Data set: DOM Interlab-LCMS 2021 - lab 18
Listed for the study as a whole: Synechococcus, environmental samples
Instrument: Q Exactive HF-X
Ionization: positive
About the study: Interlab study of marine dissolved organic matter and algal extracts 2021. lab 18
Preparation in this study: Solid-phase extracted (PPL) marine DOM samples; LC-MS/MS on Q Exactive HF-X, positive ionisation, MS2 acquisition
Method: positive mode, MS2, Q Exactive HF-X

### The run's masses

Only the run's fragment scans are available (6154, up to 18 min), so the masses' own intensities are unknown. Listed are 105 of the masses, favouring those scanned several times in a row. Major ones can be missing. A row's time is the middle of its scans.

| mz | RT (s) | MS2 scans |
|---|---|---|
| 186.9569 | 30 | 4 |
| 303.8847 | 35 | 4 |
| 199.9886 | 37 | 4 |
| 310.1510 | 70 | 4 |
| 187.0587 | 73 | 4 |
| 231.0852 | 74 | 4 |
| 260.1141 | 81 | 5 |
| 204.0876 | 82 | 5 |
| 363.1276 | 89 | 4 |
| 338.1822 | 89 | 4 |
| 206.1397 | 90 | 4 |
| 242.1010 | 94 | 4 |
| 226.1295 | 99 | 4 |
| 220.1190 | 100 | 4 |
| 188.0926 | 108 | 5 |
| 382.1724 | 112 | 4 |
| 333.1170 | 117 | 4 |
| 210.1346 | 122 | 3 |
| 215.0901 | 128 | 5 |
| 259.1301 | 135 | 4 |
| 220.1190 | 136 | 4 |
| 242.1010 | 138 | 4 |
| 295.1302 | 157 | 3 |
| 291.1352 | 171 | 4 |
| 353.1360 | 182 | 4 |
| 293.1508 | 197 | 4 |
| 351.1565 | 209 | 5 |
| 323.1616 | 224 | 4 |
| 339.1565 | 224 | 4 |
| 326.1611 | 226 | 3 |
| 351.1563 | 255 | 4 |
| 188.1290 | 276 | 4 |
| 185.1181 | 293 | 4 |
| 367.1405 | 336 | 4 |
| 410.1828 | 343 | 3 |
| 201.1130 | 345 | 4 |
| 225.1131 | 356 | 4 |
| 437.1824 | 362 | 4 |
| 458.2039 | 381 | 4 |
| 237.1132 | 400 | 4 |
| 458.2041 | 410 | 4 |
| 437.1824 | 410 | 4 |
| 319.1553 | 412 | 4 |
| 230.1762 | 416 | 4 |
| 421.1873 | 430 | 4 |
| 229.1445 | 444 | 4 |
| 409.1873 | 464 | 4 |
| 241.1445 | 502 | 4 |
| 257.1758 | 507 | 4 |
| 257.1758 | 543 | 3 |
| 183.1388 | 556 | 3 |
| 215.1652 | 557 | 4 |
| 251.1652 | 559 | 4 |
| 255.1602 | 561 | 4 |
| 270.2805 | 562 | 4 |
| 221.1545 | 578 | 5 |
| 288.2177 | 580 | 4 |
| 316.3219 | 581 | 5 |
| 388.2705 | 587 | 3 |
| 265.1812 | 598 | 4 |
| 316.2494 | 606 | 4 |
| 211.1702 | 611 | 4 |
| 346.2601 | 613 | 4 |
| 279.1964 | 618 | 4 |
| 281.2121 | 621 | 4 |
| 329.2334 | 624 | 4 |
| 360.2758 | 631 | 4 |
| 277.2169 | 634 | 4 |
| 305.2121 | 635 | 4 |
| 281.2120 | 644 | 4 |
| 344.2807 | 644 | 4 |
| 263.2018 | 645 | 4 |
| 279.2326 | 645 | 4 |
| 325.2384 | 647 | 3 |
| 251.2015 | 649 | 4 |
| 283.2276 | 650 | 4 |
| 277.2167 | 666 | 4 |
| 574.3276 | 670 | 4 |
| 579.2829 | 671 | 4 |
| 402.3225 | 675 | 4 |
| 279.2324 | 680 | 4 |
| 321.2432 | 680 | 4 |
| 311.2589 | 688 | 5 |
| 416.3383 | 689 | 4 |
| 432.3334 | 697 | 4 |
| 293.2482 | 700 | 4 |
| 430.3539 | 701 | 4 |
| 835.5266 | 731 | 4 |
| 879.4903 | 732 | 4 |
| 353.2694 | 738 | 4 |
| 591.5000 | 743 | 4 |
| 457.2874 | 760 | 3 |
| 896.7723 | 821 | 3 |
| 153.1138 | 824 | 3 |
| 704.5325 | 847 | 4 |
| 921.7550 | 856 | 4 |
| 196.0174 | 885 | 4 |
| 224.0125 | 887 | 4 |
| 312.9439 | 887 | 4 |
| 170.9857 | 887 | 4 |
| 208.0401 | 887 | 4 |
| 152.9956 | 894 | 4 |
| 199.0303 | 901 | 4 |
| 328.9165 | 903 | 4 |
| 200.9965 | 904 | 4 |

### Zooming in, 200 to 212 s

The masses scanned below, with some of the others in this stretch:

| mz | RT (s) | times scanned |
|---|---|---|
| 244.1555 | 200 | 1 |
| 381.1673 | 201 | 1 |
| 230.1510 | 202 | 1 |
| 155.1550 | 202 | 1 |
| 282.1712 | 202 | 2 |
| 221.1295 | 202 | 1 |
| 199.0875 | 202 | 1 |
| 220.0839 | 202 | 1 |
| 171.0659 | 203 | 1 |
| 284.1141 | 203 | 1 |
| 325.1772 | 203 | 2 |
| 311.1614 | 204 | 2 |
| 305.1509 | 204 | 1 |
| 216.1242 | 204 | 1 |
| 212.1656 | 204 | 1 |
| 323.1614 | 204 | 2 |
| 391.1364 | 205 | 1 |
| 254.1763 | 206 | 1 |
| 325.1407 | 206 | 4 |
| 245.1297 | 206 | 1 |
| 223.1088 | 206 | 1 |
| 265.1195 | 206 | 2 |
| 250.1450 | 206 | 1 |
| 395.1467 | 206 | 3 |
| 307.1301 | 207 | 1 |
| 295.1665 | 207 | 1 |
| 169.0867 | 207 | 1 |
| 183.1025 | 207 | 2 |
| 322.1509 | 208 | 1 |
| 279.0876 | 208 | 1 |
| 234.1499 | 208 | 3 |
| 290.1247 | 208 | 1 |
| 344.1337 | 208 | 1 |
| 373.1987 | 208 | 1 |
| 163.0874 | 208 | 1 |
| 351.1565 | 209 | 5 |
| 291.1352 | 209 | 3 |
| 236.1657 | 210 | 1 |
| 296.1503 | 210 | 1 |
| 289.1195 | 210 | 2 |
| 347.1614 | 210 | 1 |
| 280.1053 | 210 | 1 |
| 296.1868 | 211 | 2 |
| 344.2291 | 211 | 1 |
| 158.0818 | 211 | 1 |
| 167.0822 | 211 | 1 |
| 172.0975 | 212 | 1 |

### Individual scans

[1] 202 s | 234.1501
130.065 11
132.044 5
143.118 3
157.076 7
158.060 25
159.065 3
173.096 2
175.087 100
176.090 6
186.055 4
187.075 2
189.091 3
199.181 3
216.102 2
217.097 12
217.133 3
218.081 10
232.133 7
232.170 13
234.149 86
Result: Tentative composition C14H20NO2+. A better scan would help confirm this. Some main peaks are unassigned, so the spectrum may be mixed.

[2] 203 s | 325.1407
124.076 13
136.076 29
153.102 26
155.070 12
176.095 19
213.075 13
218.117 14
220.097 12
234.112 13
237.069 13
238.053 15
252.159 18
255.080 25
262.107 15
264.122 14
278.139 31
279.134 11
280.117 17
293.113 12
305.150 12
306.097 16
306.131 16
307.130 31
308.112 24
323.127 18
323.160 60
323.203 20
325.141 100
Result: Tentative composition C15H21N2O6+.
Peak assignments: 325.141 = C15H21N2O6+ precursor; 308.112 = C15H18NO6+; 307.130 = C15H19N2O5+; 293.113 = C14H17N2O5+; 280.117 = C14H18NO5+; 279.134 = C14H19N2O4+; 264.122 = C14H18NO4+; 262.107 = C14H16NO4+; 234.112 = C13H16NO3+; 220.097 = C12H14NO3+; 218.117 = C13H16NO2+; 213.075 = C10H13O5+; 176.095 = C10H12N2O+•; 155.070 = C8H11O3+; 153.102 = C8H13N2O+; 136.076 = C8H10NO+; 124.076 = C7H10NO+

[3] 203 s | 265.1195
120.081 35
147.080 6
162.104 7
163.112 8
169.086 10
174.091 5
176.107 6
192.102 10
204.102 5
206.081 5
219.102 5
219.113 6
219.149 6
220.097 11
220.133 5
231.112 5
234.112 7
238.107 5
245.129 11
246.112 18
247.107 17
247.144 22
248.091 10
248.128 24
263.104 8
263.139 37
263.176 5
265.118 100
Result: Tentative composition C13H17N2O4+.
Peak assignments: 265.118 = C13H17N2O4+ precursor; 248.091 = C13H14NO4+; 247.107 = C13H15N2O3+; 238.107 = C12H16NO4+; 220.097 = C12H14NO3+; 219.113 = C12H15N2O2+; 206.081 = C11H12NO3+; 204.102 = C12H14NO2+; 192.102 = C11H14NO2+; 176.107 = C11H14NO+; 174.091 = C11H12NO+; 169.086 = C9H13O3+; 163.112 = C11H15O+; 162.104 = C11H14O+•; 147.080 = C10H11O+; 120.081 = C8H10N+

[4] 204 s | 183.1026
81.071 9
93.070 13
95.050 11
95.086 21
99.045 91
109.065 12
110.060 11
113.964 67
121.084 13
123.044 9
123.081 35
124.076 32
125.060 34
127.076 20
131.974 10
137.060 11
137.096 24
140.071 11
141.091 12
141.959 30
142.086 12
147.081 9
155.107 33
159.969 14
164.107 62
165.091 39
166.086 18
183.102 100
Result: Ion C10H15O3+, likely [M+H]+ of C10H14O3; structure open.
Peak assignments: 183.102 = C10H15O3+ precursor; 165.091 = C10H13O2+; 155.107 = C9H15O2+; 147.081 = C10H11O+; 141.091 = C8H13O2+; 137.096 = C9H13O+; 137.060 = C8H9O2+; 127.076 = C7H11O2+; 125.060 = C7H9O2+; 123.081 = C8H11O+; 123.044 = C7H7O2+; 109.065 = C7H9O+; 99.045 = C5H7O2+; 95.086 = C7H11+; 95.050 = C6H7O+; 93.070 = C7H9+; 81.071 = C6H9+

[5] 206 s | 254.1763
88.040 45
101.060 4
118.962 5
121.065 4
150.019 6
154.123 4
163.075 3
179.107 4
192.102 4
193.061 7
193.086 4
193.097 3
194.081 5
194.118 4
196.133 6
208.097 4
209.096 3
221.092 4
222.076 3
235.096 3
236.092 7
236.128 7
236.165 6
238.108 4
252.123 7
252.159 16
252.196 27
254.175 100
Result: Tentative composition C14H24NO3+.

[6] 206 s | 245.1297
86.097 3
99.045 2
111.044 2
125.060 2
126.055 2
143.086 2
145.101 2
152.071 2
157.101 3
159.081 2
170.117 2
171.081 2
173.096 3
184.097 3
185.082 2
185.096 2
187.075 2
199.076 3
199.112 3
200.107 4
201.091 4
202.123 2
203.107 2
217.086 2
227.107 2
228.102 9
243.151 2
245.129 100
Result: The ion is C14H17N2O2+.
Peak assignments: 245.129 = C14H17N2O2+ precursor; 228.102 = C14H14NO2+; 203.107 = C13H15O2+; 202.123 = C13H16NO+; 201.091 = C13H13O2+; 200.107 = C13H14NO+; 199.076 = C13H11O2+; 187.075 = C12H11O2+; 185.096 = C13H13O+; 173.096 = C12H13O+; 171.081 = C12H11O+; 159.081 = C11H11O+; 157.101 = C12H13+; 152.071 = C8H10NO2+; 145.101 = C11H13+; 143.086 = C11H11+; 126.055 = C6H8NO2+; 125.060 = C7H9O2+; 111.044 = C6H7O2+; 99.045 = C5H7O2+; 86.097 = C5H12N+

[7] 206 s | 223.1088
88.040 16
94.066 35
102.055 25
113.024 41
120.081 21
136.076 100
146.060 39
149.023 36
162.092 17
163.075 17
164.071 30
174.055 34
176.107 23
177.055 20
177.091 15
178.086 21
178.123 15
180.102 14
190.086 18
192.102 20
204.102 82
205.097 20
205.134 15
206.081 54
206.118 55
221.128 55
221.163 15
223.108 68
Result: Ion C11H15N2O3+, likely [M+H]+ of C11H14N2O3; structure open.
Peak assignments: 223.108 = C11H15N2O3+ precursor; 206.081 = C11H12NO3+; 205.097 = C11H13N2O2+; 180.102 = C10H14NO2+; 178.086 = C10H12NO2+; 177.055 = C10H9O3+; 174.055 = C10H8NO2+; 164.071 = C9H10NO2+; 163.075 = C10H11O2+; 162.092 = C10H12NO+; 149.023 = C8H5O3+; 146.060 = C9H8NO+; 136.076 = C8H10NO+; 120.081 = C8H10N+; 113.024 = C5H5O3+; 102.055 = C4H8NO2+; 94.066 = C6H8N+; 88.040 = C3H6NO2+

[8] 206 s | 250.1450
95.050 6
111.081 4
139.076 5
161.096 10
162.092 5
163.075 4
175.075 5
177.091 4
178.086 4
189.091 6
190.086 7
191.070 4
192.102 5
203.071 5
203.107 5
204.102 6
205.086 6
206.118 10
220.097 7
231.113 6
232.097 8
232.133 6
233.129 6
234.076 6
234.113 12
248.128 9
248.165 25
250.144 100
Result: Tentative composition C14H20NO3+.
Peak assignments: 250.144 = C14H20NO3+ precursor; 234.113 = C13H16NO3+; 232.133 = C14H18NO2+; 220.097 = C12H14NO3+; 206.118 = C12H16NO2+; 205.086 = C12H13O3+; 204.102 = C12H14NO2+; 203.107 = C13H15O2+; 192.102 = C11H14NO2+; 191.070 = C11H11O3+; 190.086 = C11H12NO2+; 189.091 = C12H13O2+; 178.086 = C10H12NO2+; 177.091 = C11H13O2+; 175.075 = C11H11O2+; 163.075 = C10H11O2+; 162.092 = C10H12NO+; 161.096 = C11H13O+; 139.076 = C8H11O2+; 111.081 = C7H11O+; 95.050 = C6H7O+

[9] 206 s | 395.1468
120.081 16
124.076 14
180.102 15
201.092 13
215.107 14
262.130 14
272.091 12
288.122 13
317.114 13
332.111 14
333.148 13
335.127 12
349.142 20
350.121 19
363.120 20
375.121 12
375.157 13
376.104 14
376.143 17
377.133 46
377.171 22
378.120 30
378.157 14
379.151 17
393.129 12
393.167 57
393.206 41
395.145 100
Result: Losses from the precursor: NH3 to 378.120, CH4O to 363.120, CH2O2 to 349.142. Small ions: 120.081 C8H10N+. Often a marker: 120.081 (phenylalanine immonium); isomers are possible.

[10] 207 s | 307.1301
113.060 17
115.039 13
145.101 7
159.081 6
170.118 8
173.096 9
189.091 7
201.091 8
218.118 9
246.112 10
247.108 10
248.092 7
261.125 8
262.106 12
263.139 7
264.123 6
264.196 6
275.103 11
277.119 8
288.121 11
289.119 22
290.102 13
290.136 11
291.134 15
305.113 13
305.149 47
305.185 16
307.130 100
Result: Tentative composition C15H19N2O5+. A better scan would help confirm this.
Peak assignments: 307.130 = C15H19N2O5+ precursor; 290.102 = C15H16NO5+; 289.119 = C15H17N2O4+; 277.119 = C14H17N2O4+; 275.103 = C14H15N2O4+; 264.123 = C14H18NO4+; 263.139 = C14H19N2O3+; 262.106 = C14H16NO4+; 261.125 = C14H17N2O3+; 248.092 = C13H14NO4+; 247.108 = C13H15N2O3+; 246.112 = C14H16NO3+; 218.118 = C13H16NO2+; 201.091 = C13H13O2+; 189.091 = C12H13O2+; 173.096 = C12H13O+; 170.118 = C9H16NO2+; 159.081 = C11H11O+; 145.101 = C11H13+; 115.039 = C5H7O3+; 113.060 = C6H9O2+

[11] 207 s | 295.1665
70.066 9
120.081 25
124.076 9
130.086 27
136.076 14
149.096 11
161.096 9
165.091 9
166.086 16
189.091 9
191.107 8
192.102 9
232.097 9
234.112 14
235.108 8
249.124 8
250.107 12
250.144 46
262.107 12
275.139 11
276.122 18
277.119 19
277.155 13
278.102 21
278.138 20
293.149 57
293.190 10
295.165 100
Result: The ion is C15H23N2O4+.
Peak assignments: 295.165 = C15H23N2O4+ precursor; 278.138 = C15H20NO4+; 277.155 = C15H21N2O3+; 250.144 = C14H20NO3+; 250.107 = C13H16NO4+; 249.124 = C13H17N2O3+; 235.108 = C12H15N2O3+; 234.112 = C13H16NO3+; 232.097 = C13H14NO3+; 192.102 = C11H14NO2+; 191.107 = C12H15O2+; 189.091 = C12H13O2+; 166.086 = C9H12NO2+; 165.091 = C10H13O2+; 161.096 = C11H13O+; 149.096 = C10H13O+; 136.076 = C8H10NO+; 130.086 = C6H12NO2+; 124.076 = C7H10NO+; 120.081 = C8H10N+; 70.066 = C4H8N+

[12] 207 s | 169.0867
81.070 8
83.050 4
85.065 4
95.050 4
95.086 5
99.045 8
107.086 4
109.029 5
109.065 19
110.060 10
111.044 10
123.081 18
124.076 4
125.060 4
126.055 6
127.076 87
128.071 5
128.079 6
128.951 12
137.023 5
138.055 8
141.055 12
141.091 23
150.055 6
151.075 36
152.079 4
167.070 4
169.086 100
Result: The ion is C9H13O3+.
Peak assignments: 169.086 = C9H13O3+ precursor; 151.075 = C9H11O2+; 141.091 = C8H13O2+; 141.055 = C7H9O3+; 127.076 = C7H11O2+; 125.060 = C7H9O2+; 123.081 = C8H11O+; 111.044 = C6H7O2+; 109.065 = C7H9O+; 109.029 = C6H5O2+; 107.086 = C8H11+; 99.045 = C5H7O2+; 95.086 = C7H11+; 95.050 = C6H7O+; 85.065 = C5H9O+; 83.050 = C5H7O+; 81.070 = C6H9+

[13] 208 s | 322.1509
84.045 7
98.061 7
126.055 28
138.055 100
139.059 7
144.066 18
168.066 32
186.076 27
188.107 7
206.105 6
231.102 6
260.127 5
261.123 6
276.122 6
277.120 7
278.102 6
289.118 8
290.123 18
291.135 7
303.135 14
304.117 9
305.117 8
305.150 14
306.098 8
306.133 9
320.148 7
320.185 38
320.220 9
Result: Ion C13H24NO8+, likely [M+H]+ of C13H23NO8; structure open.
Peak assignments: 290.123 = C12H20NO7+; 188.107 = C12H14NO+; 186.076 = C8H12NO4+; 168.066 = C8H10NO3+; 144.066 = C6H10NO3+; 138.055 = C7H8NO2+; 126.055 = C6H8NO2+; 98.061 = C5H8NO+; 84.045 = C4H6NO+

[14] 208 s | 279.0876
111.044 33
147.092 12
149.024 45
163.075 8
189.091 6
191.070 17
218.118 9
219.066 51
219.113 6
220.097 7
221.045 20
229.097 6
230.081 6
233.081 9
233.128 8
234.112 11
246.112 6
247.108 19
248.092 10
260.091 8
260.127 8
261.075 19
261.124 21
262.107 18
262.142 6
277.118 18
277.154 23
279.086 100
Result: Ion C14H15O6+, likely [M+H]+ of C14H14O6; structure open.
Peak assignments: 279.086 = C14H15O6+ precursor; 261.075 = C14H13O5+; 233.081 = C13H13O4+; 221.045 = C11H9O5+; 219.066 = C12H11O4+; 191.070 = C11H11O3+; 189.091 = C12H13O2+; 163.075 = C10H11O2+; 149.024 = C8H5O3+; 111.044 = C6H7O2+

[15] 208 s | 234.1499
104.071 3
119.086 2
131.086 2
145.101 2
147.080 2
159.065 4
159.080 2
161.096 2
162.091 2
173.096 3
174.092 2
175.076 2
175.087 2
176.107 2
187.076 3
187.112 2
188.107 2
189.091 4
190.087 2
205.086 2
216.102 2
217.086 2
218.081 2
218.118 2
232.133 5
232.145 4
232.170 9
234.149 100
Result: Tentative composition C14H20NO2+.

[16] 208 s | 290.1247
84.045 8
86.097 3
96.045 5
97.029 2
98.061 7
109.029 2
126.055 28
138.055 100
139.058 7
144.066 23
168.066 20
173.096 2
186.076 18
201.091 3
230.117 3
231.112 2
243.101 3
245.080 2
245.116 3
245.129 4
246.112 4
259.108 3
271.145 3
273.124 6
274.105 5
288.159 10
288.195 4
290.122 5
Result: The ion is C12H20NO7+.
Possible structures for C12H19NO7 [M+H]+ (probability): 0.13 C=C(C)C(=O)OC1OC(CO)C(O)C(O)C1NC(C)=O; 0.04 CC(=O)N(C(=O)C1CC1)C1C(O)OC(CO)C(O)C1O (in silico); 0.03 C=C(C)C(=O)OCC1OC(O)C(NC(C)=O)C(O)C1O; 0.80 other
Peak assignments: 290.122 = C12H20NO7+ precursor; 186.076 = C8H12NO4+; 168.066 = C8H10NO3+; 144.066 = C6H10NO3+; 138.055 = C7H8NO2+; 126.055 = C6H8NO2+; 98.061 = C5H8NO+; 96.045 = C5H6NO+; 84.045 = C4H6NO+

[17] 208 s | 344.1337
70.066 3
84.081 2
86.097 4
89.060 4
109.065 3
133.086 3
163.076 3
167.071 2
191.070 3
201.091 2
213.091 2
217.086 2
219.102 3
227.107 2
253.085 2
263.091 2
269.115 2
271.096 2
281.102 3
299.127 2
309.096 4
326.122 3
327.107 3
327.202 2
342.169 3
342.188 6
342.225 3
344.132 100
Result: Comes out with scan 13, and together they fit one molecule, C13H23NO8, as [M+H]+ there and [M+Na]+ here. So this ion is probably C13H23NNaO8+.
Peak assignments: 344.132 = C13H23NNaO8+ precursor; 327.107 = C13H20NaO8+; 326.122 = C13H21NNaO7+; 281.102 = C12H18NaO6+; 191.070 = C11H11O3+; 167.071 = C9H11O3+; 163.076 = C10H11O2+; 133.086 = C6H13O3+; 109.065 = C7H9O+; 89.060 = C4H9O2+; 86.097 = C5H12N+; 84.081 = C5H10N+; 70.066 = C4H8N+

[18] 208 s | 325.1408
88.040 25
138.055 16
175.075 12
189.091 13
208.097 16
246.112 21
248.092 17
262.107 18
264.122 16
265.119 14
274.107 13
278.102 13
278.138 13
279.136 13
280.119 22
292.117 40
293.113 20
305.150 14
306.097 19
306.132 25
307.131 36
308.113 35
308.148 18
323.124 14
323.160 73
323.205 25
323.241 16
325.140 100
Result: Tentative composition C15H21N2O6+.
Possible structures for C15H17NO6 [M+NH4]+ (probability): 0.38 CCC1(O)C(=O)OCc2c1cc1n(c2=O)CCC12OCCO2; 0.62 other
Peak assignments: 325.140 = C15H21N2O6+ precursor; 308.113 = C15H18NO6+; 307.131 = C15H19N2O5+; 293.113 = C14H17N2O5+; 280.119 = C14H18NO5+; 279.136 = C14H19N2O4+; 278.102 = C14H16NO5+; 265.119 = C13H17N2O4+; 264.122 = C14H18NO4+; 262.107 = C14H16NO4+; 248.092 = C13H14NO4+; 246.112 = C14H16NO3+; 208.097 = C11H14NO3+; 189.091 = C12H13O2+; 175.075 = C11H11O2+; 138.055 = C7H8NO2+; 88.040 = C3H6NO2+

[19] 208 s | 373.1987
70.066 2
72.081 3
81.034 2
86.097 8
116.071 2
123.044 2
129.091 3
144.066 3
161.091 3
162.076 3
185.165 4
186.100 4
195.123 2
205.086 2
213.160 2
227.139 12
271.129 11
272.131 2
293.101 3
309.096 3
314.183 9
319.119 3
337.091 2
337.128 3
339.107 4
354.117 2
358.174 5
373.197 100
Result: Losses from the precursor: C6H10O4 to 227.139. Small ions: 144.066 C6H10NO3+, 116.071 C5H10NO2+, 86.097 C5H12N+, 81.034 C5H5O+, 72.081 C4H10N+, 70.066 C4H8N+. Often a marker: 86.097 (leucine or isoleucine immonium), 70.066 (proline immonium); isomers are possible. Candidate ion formulas, none certain: C17H29N2O7+, score 0.17.

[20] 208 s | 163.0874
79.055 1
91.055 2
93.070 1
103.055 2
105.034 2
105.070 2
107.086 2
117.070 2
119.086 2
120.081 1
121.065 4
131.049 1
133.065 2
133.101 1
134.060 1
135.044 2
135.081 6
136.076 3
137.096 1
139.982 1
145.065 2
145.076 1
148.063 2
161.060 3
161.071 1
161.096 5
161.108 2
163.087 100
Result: Ion C9H11N2O+, likely [M+H]+ of C9H10N2O; structure open.

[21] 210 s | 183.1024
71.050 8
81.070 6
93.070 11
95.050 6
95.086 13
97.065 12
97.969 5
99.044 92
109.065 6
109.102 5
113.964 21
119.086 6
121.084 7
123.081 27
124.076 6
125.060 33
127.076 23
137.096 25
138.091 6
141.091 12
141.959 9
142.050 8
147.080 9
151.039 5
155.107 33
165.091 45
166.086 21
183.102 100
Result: The ion is C10H15O3+.
Peak assignments: 183.102 = C10H15O3+ precursor; 165.091 = C10H13O2+; 155.107 = C9H15O2+; 147.080 = C10H11O+; 141.091 = C8H13O2+; 137.096 = C9H13O+; 127.076 = C7H11O2+; 125.060 = C7H9O2+; 123.081 = C8H11O+; 119.086 = C9H11+; 109.102 = C8H13+; 109.065 = C7H9O+; 99.044 = C5H7O2+; 97.065 = C6H9O+; 95.086 = C7H11+; 95.050 = C6H7O+; 93.070 = C7H9+; 81.070 = C6H9+; 71.050 = C4H7O+

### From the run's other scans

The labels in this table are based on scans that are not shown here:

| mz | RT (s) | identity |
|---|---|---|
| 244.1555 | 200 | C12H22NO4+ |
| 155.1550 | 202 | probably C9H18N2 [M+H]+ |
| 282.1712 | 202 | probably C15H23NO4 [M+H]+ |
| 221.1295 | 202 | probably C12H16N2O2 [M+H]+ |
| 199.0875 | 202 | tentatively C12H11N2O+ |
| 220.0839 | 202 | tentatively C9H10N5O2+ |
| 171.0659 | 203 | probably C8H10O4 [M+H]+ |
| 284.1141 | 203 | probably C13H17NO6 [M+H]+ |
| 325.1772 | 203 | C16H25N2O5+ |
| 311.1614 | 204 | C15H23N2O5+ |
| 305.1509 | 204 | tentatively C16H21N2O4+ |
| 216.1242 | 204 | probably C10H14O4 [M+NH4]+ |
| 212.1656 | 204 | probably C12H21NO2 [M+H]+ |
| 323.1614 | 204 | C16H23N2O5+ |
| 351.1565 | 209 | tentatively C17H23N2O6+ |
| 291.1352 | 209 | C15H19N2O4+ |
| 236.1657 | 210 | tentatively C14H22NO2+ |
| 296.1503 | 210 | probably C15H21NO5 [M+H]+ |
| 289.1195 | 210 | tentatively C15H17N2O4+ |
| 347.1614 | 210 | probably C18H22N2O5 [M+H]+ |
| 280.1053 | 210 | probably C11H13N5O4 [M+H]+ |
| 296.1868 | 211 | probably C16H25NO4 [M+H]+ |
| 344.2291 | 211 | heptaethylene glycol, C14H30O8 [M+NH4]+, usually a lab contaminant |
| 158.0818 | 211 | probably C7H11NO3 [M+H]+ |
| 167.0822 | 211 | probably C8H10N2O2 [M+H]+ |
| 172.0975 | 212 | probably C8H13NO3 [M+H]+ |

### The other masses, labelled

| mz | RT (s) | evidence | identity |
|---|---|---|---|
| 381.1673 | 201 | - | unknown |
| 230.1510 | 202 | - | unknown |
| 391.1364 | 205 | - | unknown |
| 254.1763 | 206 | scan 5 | tentatively C14H24NO3+ |
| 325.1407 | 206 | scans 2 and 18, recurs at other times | tentatively C15H21N2O6+ (perhaps background, or a peak's tail) |
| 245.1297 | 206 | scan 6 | C14H17N2O2+ |
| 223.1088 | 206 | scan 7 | probably C11H14N2O3 [M+H]+ |
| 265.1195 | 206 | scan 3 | tentatively C13H17N2O4+ |
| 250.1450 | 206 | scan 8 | tentatively C14H20NO3+ |
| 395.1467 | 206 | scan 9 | unknown |
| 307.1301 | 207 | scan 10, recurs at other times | tentatively C15H19N2O5+ (perhaps background, or a peak's tail) |
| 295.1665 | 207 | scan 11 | C15H23N2O4+ |
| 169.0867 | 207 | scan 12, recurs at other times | C9H13O3+ (perhaps background, or a peak's tail) |
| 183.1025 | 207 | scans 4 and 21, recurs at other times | probably C10H14O3 [M+H]+ (perhaps background, or a peak's tail) |
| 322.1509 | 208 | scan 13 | probably C13H23NO8 [M+H]+ |
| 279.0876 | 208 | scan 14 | probably C14H14O6 [M+H]+ |
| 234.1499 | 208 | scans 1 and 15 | tentatively C14H20NO2+ (the spectrum may be mixed) |
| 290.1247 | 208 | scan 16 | C12H20NO7+ |
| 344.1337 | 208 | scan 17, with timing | probably [M+Na]+ of the molecule that gives 322.1509 (C13H23NO8) |
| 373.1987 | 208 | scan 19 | unknown |
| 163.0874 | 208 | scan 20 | probably C9H10N2O [M+H]+ |

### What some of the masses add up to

- At 208 s, 2 masses probably come from one molecule, C13H23NO8: 322.1509 [M+H]+ and 344.1337 [M+Na]+.